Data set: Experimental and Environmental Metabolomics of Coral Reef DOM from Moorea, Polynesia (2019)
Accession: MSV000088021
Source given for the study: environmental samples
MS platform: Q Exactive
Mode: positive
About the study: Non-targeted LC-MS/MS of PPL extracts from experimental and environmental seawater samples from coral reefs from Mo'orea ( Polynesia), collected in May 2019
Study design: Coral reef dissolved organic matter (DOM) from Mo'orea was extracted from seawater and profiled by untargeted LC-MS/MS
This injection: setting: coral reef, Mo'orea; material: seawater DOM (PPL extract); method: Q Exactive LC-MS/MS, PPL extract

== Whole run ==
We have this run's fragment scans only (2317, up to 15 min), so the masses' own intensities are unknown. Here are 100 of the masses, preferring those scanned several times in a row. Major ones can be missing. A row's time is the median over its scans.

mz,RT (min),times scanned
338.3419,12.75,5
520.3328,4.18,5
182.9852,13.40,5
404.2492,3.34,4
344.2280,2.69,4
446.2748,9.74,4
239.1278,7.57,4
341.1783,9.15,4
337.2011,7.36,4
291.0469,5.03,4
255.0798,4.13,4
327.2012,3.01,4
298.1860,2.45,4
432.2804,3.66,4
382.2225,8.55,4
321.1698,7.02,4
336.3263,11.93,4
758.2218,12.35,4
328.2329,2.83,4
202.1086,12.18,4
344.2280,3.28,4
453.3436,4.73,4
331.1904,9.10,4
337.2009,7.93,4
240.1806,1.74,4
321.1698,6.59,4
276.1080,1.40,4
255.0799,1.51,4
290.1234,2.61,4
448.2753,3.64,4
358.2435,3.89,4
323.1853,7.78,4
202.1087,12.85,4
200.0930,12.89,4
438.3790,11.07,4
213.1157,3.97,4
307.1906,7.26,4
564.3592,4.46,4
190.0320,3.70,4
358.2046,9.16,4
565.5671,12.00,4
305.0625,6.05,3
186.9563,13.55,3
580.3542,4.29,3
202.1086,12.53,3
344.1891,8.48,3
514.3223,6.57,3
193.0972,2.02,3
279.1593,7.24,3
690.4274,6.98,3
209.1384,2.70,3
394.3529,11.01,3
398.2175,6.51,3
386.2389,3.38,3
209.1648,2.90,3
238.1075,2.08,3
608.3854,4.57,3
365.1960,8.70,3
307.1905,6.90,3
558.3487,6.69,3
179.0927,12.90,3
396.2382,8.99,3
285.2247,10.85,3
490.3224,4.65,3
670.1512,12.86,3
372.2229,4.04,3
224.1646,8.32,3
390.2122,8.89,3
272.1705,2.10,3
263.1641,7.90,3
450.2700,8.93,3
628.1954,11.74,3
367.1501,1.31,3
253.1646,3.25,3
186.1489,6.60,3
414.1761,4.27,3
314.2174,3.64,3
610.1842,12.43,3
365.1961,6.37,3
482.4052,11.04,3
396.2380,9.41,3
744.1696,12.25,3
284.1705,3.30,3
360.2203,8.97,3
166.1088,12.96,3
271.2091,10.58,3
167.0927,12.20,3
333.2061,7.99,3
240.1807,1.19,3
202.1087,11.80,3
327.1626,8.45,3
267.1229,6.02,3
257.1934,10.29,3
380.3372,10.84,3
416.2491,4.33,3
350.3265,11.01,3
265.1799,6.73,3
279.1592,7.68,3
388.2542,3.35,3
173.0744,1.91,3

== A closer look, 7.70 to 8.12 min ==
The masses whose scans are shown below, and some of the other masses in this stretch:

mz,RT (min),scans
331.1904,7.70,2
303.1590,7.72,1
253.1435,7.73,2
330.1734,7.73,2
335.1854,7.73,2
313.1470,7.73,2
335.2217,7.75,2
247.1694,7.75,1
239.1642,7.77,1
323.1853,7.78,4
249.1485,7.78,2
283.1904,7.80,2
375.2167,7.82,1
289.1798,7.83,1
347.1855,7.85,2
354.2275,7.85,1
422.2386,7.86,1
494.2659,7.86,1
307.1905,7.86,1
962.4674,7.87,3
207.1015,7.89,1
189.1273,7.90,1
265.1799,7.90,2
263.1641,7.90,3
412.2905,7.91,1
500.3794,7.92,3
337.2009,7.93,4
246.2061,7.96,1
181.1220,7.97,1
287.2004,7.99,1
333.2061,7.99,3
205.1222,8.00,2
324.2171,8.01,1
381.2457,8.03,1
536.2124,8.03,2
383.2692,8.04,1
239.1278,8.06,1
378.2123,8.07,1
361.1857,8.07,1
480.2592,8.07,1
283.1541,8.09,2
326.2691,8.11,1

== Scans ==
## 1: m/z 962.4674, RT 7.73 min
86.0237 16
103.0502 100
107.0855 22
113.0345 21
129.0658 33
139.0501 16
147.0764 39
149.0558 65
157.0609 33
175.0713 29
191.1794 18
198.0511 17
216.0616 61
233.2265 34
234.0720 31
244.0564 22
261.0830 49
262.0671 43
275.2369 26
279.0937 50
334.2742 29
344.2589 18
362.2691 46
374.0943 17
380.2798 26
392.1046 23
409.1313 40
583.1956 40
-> By mass alone: 157.0609 C6H9N2O3+, 147.0764 C5H11N2O3+, 139.0501 C6H7N2O2+, 129.0658 C5H9N2O2+, 113.0345 C4H5N2O2+, 107.0855 C8H11+, 103.0502 C3H7N2O2+, 86.0237 C3H4NO2+.

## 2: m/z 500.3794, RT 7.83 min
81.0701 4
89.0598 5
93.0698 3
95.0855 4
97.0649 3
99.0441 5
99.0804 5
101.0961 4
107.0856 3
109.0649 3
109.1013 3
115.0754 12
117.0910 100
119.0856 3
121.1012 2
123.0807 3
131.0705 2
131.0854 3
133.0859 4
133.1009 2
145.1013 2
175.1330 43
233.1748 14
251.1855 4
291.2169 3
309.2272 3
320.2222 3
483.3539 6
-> [M+NH4]+ of C24H50O9, probably PPG (8), CC(O)COC(C)COC(C)COC(C)COC(C)COC(C)COC(C)COC(C)CO. (p = 0.74). Likely class: Organooxygen compounds.
Chance of each structure for C24H50O9 [M+NH4]+: PPG (8), CC(O)COC(C)COC(C)COC(C)COC(C)COC(C)COC(C)COC(C)CO (0.74); OCCCOCCCOCCCOCCCOCCCOCCCOCCCOCCCO (0.05); CC(O)COC(C)COC(C)COC(C)COCC(C)OCC(C)OCC(C)OCC(C)O (0.04); none of these (0.17)
Assigned peaks: 81.0701 C6H9+; 89.0598 C4H9O2+; 99.0441 C5H7O2+; 99.0804 C6H11O+; 115.0754 C6H11O2+; 117.0910 C6H13O2+; 133.0859 C6H13O3+; 175.1330 C9H19O3+; 233.1748 C12H25O4+; 483.3539 C24H51O9+ loss of NH3

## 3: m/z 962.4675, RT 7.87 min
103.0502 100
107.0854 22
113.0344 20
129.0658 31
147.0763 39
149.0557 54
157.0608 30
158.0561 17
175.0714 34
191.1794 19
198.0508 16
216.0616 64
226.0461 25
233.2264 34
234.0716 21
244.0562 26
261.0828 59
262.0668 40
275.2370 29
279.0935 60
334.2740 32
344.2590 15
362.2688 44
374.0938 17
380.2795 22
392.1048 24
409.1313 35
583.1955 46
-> By mass alone: 157.0608 C6H9N2O3+, 147.0763 C5H11N2O3+, 129.0658 C5H9N2O2+, 113.0344 C4H5N2O2+, 107.0854 C8H11+, 103.0502 C3H7N2O2+.

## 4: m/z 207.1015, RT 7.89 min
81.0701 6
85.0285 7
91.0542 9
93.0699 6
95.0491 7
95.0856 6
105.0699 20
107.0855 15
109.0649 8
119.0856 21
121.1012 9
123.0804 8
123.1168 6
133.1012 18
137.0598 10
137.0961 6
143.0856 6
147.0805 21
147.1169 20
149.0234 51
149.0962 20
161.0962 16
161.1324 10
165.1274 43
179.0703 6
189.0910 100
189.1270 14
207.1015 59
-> Ion formula C12H15O3+; adduct and structure open. (p = 1.00).
Assigned peaks: 81.0701 C6H9+; 85.0285 C4H5O2+; 91.0542 C7H7+; 93.0699 C7H9+; 95.0491 C6H7O+; 95.0856 C7H11+; 105.0699 C8H9+; 107.0855 C8H11+; 109.0649 C7H9O+ loss of C5H6O2; 119.0856 C9H11+ loss of C3H4O3; 121.1012 C9H13+ loss of C3H2O3; 123.0804 C8H11O+ loss of C4H4O2; 123.1168 C9H15+ loss of C3O3; 133.1012 C10H13+ loss of C2H2O3; 137.0598 C8H9O2+ loss of C4H6O; 137.0961 C9H13O+ loss of C3H2O2; 143.0856 C11H11+ loss of CH2O2 + H2O; 147.0805 C10H11O+ loss of C2H4O2; 149.0234 C8H5O3+ loss of C4H10; 149.0962 C10H13O+ loss of C2H2O2; 161.0962 C11H13O+ loss of CH2O2; 179.0703 C10H11O3+ loss of C2H4; 189.0910 C12H13O2+ loss of H2O; 207.1015 precursor

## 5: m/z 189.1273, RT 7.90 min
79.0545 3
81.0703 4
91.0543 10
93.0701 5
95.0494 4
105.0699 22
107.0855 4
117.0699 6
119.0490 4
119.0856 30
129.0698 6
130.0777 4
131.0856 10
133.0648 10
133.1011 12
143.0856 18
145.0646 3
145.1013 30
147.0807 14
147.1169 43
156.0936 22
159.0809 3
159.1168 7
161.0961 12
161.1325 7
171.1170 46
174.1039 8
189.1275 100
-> Ion formula C13H17O+; adduct and structure open. (p = 1.00).
Assigned peaks: 79.0545 C6H7+; 81.0703 C6H9+; 91.0543 C7H7+ loss of C6H10O; 93.0701 C7H9+ loss of C6H8O; 95.0494 C6H7O+ loss of C7H10; 105.0699 C8H9+ loss of C5H8O; 107.0855 C8H11+ loss of C5H6O; 117.0699 C9H9+ loss of C4H8O; 119.0490 C8H7O+ loss of C5H10; 119.0856 C9H11+ loss of C4H6O; 129.0698 C10H9+ loss of C3H8O; 131.0856 C10H11+ loss of C3H6O; 133.0648 C9H9O+ loss of C4H8; 133.1011 C10H13+ loss of C3H4O; 143.0856 C11H11+ loss of C2H6O; 145.0646 C10H9O+ loss of C3H8; 145.1013 C11H13+ loss of C2H4O; 147.0807 C10H11O+ loss of C3H6; 147.1169 C11H15+ loss of C2H2O; 156.0936 C12H12+•; 159.0809 C11H11O+ loss of C2H6; 159.1168 C12H15+ loss of CH2O; 161.0961 C11H13O+ loss of C2H4; 161.1325 C12H17+ loss of CO; 171.1170 C13H15+ loss of H2O; 174.1039 C12H14O+•; 189.1275 precursor

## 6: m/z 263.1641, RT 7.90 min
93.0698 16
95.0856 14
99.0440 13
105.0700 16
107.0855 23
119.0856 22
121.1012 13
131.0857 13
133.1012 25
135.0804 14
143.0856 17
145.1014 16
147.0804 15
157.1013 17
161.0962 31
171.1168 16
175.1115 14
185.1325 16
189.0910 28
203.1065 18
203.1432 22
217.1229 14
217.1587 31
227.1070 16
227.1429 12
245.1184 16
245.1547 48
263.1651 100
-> Ion formula C16H23O3+; adduct and structure open. (p = 1.00).
Assigned peaks: 93.0698 C7H9+; 95.0856 C7H11+; 99.0440 C5H7O2+; 105.0700 C8H9+; 107.0855 C8H11+; 119.0856 C9H11+; 121.1012 C9H13+; 131.0857 C10H11+; 133.1012 C10H13+; 135.0804 C9H11O+; 143.0856 C11H11+; 145.1014 C11H13+; 147.0804 C10H11O+; 157.1013 C12H13+; 161.0962 C11H13O+; 171.1168 C13H15+ loss of C3H8O3; 175.1115 C12H15O+ loss of C4H8O2; 185.1325 C14H17+ loss of C2H6O3; 189.0910 C12H13O2+ loss of C4H10O; 203.1065 C13H15O2+ loss of C3H8O; 203.1432 C14H19O+ loss of C2H4O2; 217.1229 C14H17O2+ loss of C2H6O; 217.1587 C15H21O+ loss of CH2O2; 227.1429 C16H19O+ loss of 2 H2O; 245.1547 C16H21O2+ loss of H2O; 263.1651 precursor

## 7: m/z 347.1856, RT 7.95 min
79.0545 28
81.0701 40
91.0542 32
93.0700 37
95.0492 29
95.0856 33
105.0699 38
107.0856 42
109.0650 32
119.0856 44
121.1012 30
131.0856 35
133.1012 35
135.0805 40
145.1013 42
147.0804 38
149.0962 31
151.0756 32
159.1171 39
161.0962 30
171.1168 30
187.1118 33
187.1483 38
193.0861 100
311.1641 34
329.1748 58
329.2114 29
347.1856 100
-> Ion formula C20H27O5+; adduct and structure open. (p = 1.00).
Assigned peaks: 79.0545 C6H7+; 81.0701 C6H9+; 91.0542 C7H7+; 93.0700 C7H9+; 95.0492 C6H7O+; 95.0856 C7H11+; 105.0699 C8H9+; 107.0856 C8H11+; 109.0650 C7H9O+; 119.0856 C9H11+; 121.1012 C9H13+; 131.0856 C10H11+; 133.1012 C10H13+; 135.0805 C9H11O+; 145.1013 C11H13+; 147.0804 C10H11O+; 149.0962 C10H13O+; 151.0756 C9H11O2+; 159.1171 C12H15+; 161.0962 C11H13O+; 171.1168 C13H15+; 187.1118 C13H15O+; 187.1483 C14H19+; 193.0861 C11H13O3+; 311.1641 C20H23O3+ loss of 2 H2O; 329.1748 C20H25O4+ loss of H2O; 347.1856 precursor

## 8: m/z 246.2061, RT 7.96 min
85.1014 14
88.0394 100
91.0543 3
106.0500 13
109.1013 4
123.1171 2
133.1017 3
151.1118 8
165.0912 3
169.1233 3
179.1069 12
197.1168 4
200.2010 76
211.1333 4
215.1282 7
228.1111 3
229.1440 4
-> Ion C13H28NO3+, likely [M+H]+ of C13H27NO3; structure open. (p = 0.99). Likely class: Carboxylic acids and derivatives.
Chance of each structure for C13H27NO3 [M+H]+: CCCCCCCCC(C)NC(CO)C(=O)O (0.32); 2-amino-3-decoxypropanoic acid, CCCCCCCCCCOCC(N)C(=O)O (0.26); 2-(decylamino)-3-hydroxypropanoic acid, CCCCCCCCCCNC(CO)C(=O)O (0.03); none of these (0.39)
Assigned peaks: 85.1014 C6H13+; 88.0394 C3H6NO2+; 106.0500 C3H8NO3+; 109.1013 C8H13+; 151.1118 C10H15O+; 200.2010 C12H26NO+ loss of CH2O2

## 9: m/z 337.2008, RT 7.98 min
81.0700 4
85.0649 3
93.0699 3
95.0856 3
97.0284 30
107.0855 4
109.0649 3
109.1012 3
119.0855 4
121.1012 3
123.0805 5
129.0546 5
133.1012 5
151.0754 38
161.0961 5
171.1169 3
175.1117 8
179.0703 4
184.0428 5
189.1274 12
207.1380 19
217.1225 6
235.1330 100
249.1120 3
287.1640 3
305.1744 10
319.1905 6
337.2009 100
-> Ion formula C19H29O5+; adduct and structure open. (p = 1.00).
Assigned peaks: 97.0284 C5H5O2+; 123.0805 C8H11O+; 129.0546 C6H9O3+; 133.1012 C10H13+; 151.0754 C9H11O2+; 161.0961 C11H13O+; 175.1117 C12H15O+; 179.0703 C10H11O3+; 189.1274 C13H17O+; 207.1380 C13H19O2+; 217.1225 C14H17O2+; 235.1330 C14H19O3+; 305.1744 C18H25O4+ loss of CH4O; 319.1905 C19H27O4+ loss of H2O; 337.2009 precursor

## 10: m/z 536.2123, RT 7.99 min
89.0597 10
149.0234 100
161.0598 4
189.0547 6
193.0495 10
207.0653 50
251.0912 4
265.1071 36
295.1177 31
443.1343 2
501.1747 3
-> Ion C26H34NO11+, likely [M+NH4]+ of C26H30O11; structure open. (p = 0.99).
Assigned peaks: 89.0597 C4H9O2+; 149.0234 C8H5O3+; 161.0598 C10H9O2+; 189.0547 C11H9O3+; 193.0495 C10H9O4+; 207.0653 C11H11O4+; 251.0912 C13H15O5+; 265.1071 C14H17O5+; 295.1177 C15H19O6+

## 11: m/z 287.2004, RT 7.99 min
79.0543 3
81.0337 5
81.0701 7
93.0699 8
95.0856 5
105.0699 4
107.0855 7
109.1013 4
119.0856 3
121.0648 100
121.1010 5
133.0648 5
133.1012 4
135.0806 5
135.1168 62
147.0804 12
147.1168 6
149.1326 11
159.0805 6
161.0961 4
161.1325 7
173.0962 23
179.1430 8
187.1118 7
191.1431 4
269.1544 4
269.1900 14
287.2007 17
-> Ion formula C19H27O2+; adduct and structure open. (p = 1.00).
Assigned peaks: 81.0337 C5H5O+; 81.0701 C6H9+; 93.0699 C7H9+; 95.0856 C7H11+; 105.0699 C8H9+; 107.0855 C8H11+; 109.1013 C8H13+; 121.0648 C8H9O+; 121.1010 C9H13+; 133.0648 C9H9O+; 133.1012 C10H13+; 135.0806 C9H11O+; 135.1168 C10H15+; 147.0804 C10H11O+; 147.1168 C11H15+; 149.1326 C11H17+; 159.0805 C11H11O+; 161.1325 C12H17+; 173.0962 C12H13O+; 179.1430 C12H19O+; 187.1118 C13H15O+; 191.1431 C13H19O+ loss of C6H8O; 269.1900 C19H25O+ loss of H2O; 287.2007 precursor

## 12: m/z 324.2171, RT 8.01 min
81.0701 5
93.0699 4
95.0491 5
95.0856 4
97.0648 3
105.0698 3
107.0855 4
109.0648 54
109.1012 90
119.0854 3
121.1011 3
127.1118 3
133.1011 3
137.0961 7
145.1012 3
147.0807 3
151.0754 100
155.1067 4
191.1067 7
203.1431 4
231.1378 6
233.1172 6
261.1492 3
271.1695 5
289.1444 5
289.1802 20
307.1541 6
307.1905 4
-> Ion formula C18H30NO4+; adduct and structure open. (p = 1.00).
Assigned peaks: 81.0701 C6H9+; 93.0699 C7H9+; 95.0491 C6H7O+; 107.0855 C8H11+; 109.0648 C7H9O+; 109.1012 C8H13+; 137.0961 C9H13O+; 151.0754 C9H11O2+; 191.1067 C12H15O2+; 203.1431 C14H19O+; 231.1378 C15H19O2+; 271.1695 C18H23O2+ loss of 2 H2O + NH3; 289.1802 C18H25O3+ loss of H2O + NH3

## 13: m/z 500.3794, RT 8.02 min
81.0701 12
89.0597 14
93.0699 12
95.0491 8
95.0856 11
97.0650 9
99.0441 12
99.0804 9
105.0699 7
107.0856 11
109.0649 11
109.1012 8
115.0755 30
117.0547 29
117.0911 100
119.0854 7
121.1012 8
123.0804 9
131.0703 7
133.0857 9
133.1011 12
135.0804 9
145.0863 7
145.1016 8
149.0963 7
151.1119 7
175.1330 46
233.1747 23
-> [M+NH4]+ of C24H50O9; probably PPG (8), CC(O)COC(C)COC(C)COC(C)COC(C)COC(C)COC(C)COC(C)CO or a near isomer. (p = 0.77). Likely class: Organooxygen compounds.
Chance of each structure for C24H50O9 [M+NH4]+: PPG (8), CC(O)COC(C)COC(C)COC(C)COC(C)COC(C)COC(C)COC(C)CO (0.28); none of these (0.72)
Assigned peaks: 81.0701 C6H9+; 89.0597 C4H9O2+; 93.0699 C7H9+; 95.0491 C6H7O+; 95.0856 C7H11+; 97.0650 C6H9O+; 99.0441 C5H7O2+; 99.0804 C6H11O+; 105.0699 C8H9+; 107.0856 C8H11+; 109.0649 C7H9O+; 109.1012 C8H13+; 115.0755 C6H11O2+; 117.0547 C5H9O3+; 117.0911 C6H13O2+; 119.0854 C9H11+; 121.1012 C9H13+; 123.0804 C8H11O+; 131.0703 C6H11O3+; 133.0857 C6H13O3+; 133.1011 C10H13+; 135.0804 C9H11O+; 145.0863 C7H13O3+; 145.1016 C11H13+; 149.0963 C10H13O+; 151.1119 C10H15O+; 175.1330 C9H19O3+; 233.1747 C12H25O4+

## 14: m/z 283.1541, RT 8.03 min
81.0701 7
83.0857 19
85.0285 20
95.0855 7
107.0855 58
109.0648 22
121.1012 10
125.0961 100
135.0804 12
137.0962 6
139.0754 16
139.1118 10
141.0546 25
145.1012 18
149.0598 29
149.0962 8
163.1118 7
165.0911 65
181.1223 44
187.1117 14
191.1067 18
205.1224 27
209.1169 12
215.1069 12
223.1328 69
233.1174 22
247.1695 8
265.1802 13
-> Ion formula C15H23O5+; adduct and structure open. (p = 1.00).
Assigned peaks: 81.0701 C6H9+; 83.0857 C6H11+; 85.0285 C4H5O2+; 95.0855 C7H11+; 107.0855 C8H11+; 109.0648 C7H9O+; 121.1012 C9H13+; 125.0961 C8H13O+; 135.0804 C9H11O+; 137.0962 C9H13O+; 139.0754 C8H11O2+; 139.1118 C9H15O+; 141.0546 C7H9O3+; 145.1012 C11H13+; 149.0598 C9H9O2+; 149.0962 C10H13O+; 163.1118 C11H15O+; 165.0911 C10H13O2+; 181.1223 C11H17O2+; 187.1117 C13H15O+; 191.1067 C12H15O2+ loss of C3H8O3; 205.1224 C13H17O2+ loss of C2H6O3; 209.1169 C12H17O3+ loss of C3H6O2; 215.1069 C14H15O2+; 223.1328 C13H19O3+ loss of C2H4O2; 233.1174 C14H17O3+

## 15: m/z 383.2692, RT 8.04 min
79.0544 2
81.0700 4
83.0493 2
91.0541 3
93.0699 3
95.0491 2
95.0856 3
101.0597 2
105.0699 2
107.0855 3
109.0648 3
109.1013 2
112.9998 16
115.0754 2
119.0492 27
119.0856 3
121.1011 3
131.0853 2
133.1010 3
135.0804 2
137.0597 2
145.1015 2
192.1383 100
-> Ion formula C24H35N2O2+; adduct and structure open. (p = 0.99). Likely class: Benzene and substituted derivatives.
Assigned peaks: 119.0492 C8H7O+; 192.1383 C12H18NO+

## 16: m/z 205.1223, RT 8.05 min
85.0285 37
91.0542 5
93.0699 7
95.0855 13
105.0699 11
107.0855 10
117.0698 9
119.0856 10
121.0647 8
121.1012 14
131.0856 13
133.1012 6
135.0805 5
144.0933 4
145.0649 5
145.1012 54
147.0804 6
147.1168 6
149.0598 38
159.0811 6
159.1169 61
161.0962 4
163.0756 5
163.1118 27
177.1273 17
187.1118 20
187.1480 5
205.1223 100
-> Ion formula C13H17O2+; adduct and structure open. May be an in-source fragment. (p = 1.00).
Assigned peaks: 85.0285 C4H5O2+; 91.0542 C7H7+; 93.0699 C7H9+; 95.0855 C7H11+; 105.0699 C8H9+; 107.0855 C8H11+ loss of C5H6O2; 117.0698 C9H9+ loss of C4H8O2; 119.0856 C9H11+ loss of C4H6O2; 121.0647 C8H9O+ loss of C5H8O; 121.1012 C9H13+ loss of C4H4O2; 131.0856 C10H11+ loss of C3H6O2; 133.1012 C10H13+ loss of C3H4O2; 135.0805 C9H11O+ loss of C4H6O; 145.0649 C10H9O+ loss of C3H8O; 145.1012 C11H13+ loss of C2H4O2; 147.0804 C10H11O+ loss of C3H6O; 147.1168 C11H15+ loss of C2H2O2; 149.0598 C9H9O2+ loss of C4H8; 159.0811 C11H11O+ loss of C2H6O; 159.1169 C12H15+ loss of CH2O2; 161.0962 C11H13O+ loss of C2H4O; 163.0756 C10H11O2+ loss of C3H6; 163.1118 C11H15O+ loss of C2H2O; 177.1273 C12H17O+ loss of CO; 187.1118 C13H15O+ loss of H2O; 205.1223 precursor

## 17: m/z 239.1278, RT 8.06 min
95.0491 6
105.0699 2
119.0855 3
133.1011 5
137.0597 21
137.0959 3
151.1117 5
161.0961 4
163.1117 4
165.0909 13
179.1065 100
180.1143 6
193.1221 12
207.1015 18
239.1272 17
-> Ion C13H19O4+, likely [M+H]+ of C13H18O4; structure open. (p = 0.95).
Assigned peaks: 95.0491 C6H7O+; 133.1011 C10H13+; 137.0597 C8H9O2+; 151.1117 C10H15O+ loss of C3H4O3; 161.0961 C11H13O+ loss of C2H6O3; 165.0909 C10H13O2+ loss of C3H6O2; 179.1065 C11H15O2+ loss of C2H4O2; 193.1221 C12H17O2+ loss of CH2O2; 207.1015 C12H15O3+ loss of CH4O; 239.1272 precursor

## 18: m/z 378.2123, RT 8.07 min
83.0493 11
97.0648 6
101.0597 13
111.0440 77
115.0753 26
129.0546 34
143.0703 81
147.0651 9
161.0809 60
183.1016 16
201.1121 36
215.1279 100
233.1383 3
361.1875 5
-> Ion C17H32NO8+, likely [M+NH4]+ of C17H28O8; structure open. (p = 1.00). Likely class: Carboxylic acids and derivatives.
Chance of each structure for C17H28O8 [M+NH4]+: COC(=O)CCCCC(=O)OCCCCOC(=O)CCCCC(=O)O (in silico) (0.07); O=C(O)CCCCCC(=O)OCCCCOC(=O)CCCCC(=O)O (in silico) (0.04); none of these (0.89)
Assigned peaks: 83.0493 C5H7O+; 97.0648 C6H9O+; 101.0597 C5H9O2+; 111.0440 C6H7O2+; 115.0753 C6H11O2+; 129.0546 C6H9O3+; 143.0703 C7H11O3+; 147.0651 C6H11O4+; 161.0809 C7H13O4+; 183.1016 C10H15O3+; 201.1121 C10H17O4+; 215.1279 C11H19O4+

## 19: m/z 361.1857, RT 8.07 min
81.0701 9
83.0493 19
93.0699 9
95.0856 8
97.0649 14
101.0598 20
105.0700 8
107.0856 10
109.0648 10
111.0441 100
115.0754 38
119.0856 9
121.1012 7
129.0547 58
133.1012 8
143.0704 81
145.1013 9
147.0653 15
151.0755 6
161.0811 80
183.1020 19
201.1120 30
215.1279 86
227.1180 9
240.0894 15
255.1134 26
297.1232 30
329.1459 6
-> Appears at about the same time as scan 18, and together they fit one molecule, C17H28O8, as [M+NH4]+ there and [M+H]+ here. The ion is then C17H29O8+.
Assigned peaks: 81.0701 C6H9+; 83.0493 C5H7O+; 93.0699 C7H9+; 95.0856 C7H11+; 97.0649 C6H9O+; 101.0598 C5H9O2+; 105.0700 C8H9+; 107.0856 C8H11+; 109.0648 C7H9O+; 111.0441 C6H7O2+; 115.0754 C6H11O2+; 119.0856 C9H11+; 121.1012 C9H13+; 129.0547 C6H9O3+; 133.1012 C10H13+; 143.0704 C7H11O3+; 145.1013 C11H13+; 147.0653 C6H11O4+; 151.0755 C9H11O2+; 161.0811 C7H13O4+; 183.1020 C10H15O3+; 201.1120 C10H17O4+; 215.1279 C11H19O4+

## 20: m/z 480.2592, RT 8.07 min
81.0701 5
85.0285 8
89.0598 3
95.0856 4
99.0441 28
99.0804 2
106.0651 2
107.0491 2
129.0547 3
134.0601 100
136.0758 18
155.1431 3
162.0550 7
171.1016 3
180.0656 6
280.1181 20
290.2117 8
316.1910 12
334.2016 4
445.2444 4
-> Ion C25H38NO8+, likely [M+H]+ of C25H37NO8; structure open. (p = 0.94). Likely class: Organooxygen compounds.
Chance of each structure for C25H37NO8 [M+H]+: CCCCCCCCCC(=O)NC(=Cc1ccc(OC2OC(C)C(O)C(O)C2O)cc1)C(=O)O (in silico) (0.10); none of these (0.90)
Assigned peaks: 81.0701 C6H9+; 85.0285 C4H5O2+; 95.0856 C7H11+; 99.0441 C5H7O2+; 134.0601 C8H8NO+; 136.0758 C8H10NO+; 162.0550 C9H8NO2+; 180.0656 C9H10NO3+; 280.1181 C14H18NO5+; 290.2117 C18H28NO2+; 316.1910 C19H26NO3+

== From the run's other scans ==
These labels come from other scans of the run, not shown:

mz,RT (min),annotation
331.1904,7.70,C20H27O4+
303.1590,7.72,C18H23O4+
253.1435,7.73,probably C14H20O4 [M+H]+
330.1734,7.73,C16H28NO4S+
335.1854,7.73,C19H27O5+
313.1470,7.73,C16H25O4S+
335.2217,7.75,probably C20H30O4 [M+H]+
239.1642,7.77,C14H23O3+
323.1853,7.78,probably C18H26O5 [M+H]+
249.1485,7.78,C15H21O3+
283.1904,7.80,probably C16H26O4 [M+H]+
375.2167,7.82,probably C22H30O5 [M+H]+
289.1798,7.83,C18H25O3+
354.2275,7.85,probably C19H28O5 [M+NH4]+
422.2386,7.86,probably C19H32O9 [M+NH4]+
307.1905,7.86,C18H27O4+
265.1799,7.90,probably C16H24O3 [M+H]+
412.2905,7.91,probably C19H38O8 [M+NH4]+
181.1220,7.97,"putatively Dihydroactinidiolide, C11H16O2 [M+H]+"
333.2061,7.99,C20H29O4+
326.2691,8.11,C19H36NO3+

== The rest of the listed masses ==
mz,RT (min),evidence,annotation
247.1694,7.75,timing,probably [M+H-2H2O]+ of the molecule that gives 283.1904 (C16H26O4)
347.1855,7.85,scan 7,C20H27O5+
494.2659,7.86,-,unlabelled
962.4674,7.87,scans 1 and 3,unlabelled
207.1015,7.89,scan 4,C12H15O3+
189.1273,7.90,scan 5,C13H17O+
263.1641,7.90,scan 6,C16H23O3+
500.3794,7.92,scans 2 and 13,"likely PPG (8), C24H50O9 [M+NH4]+, usually a lab contaminant"
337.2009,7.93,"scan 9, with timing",probably [M+H]+ of the molecule that gives 354.2275 (C19H28O5)
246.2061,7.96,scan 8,probably C13H27NO3 [M+H]+
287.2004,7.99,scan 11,C19H27O2+
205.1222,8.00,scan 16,C13H17O2+
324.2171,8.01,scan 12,C18H30NO4+
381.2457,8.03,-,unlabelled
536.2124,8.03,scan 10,probably C26H30O11 [M+NH4]+
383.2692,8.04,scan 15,C24H35N2O2+
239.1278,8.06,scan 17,probably C13H18O4 [M+H]+
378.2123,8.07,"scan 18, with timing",probably [M+NH4]+ of the molecule that gives 361.1857 (C17H28O8)
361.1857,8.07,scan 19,probably C17H28O8 [M+H]+
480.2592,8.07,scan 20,probably C25H37NO8 [M+H]+
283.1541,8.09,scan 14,C15H23O5+

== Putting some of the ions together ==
- At 7.80 min, 2 masses probably come from one molecule, C16H26O4: 283.1904 [M+H]+ and 247.1694 [M+H-2H2O]+.
- At 7.85 min, 2 masses probably come from one molecule, C19H28O5: 354.2275 [M+NH4]+ and 337.2009 [M+H]+.
- At 8.07 min, 2 masses probably come from one molecule, C17H28O8: 361.1857 [M+H]+ and 378.2123 [M+NH4]+.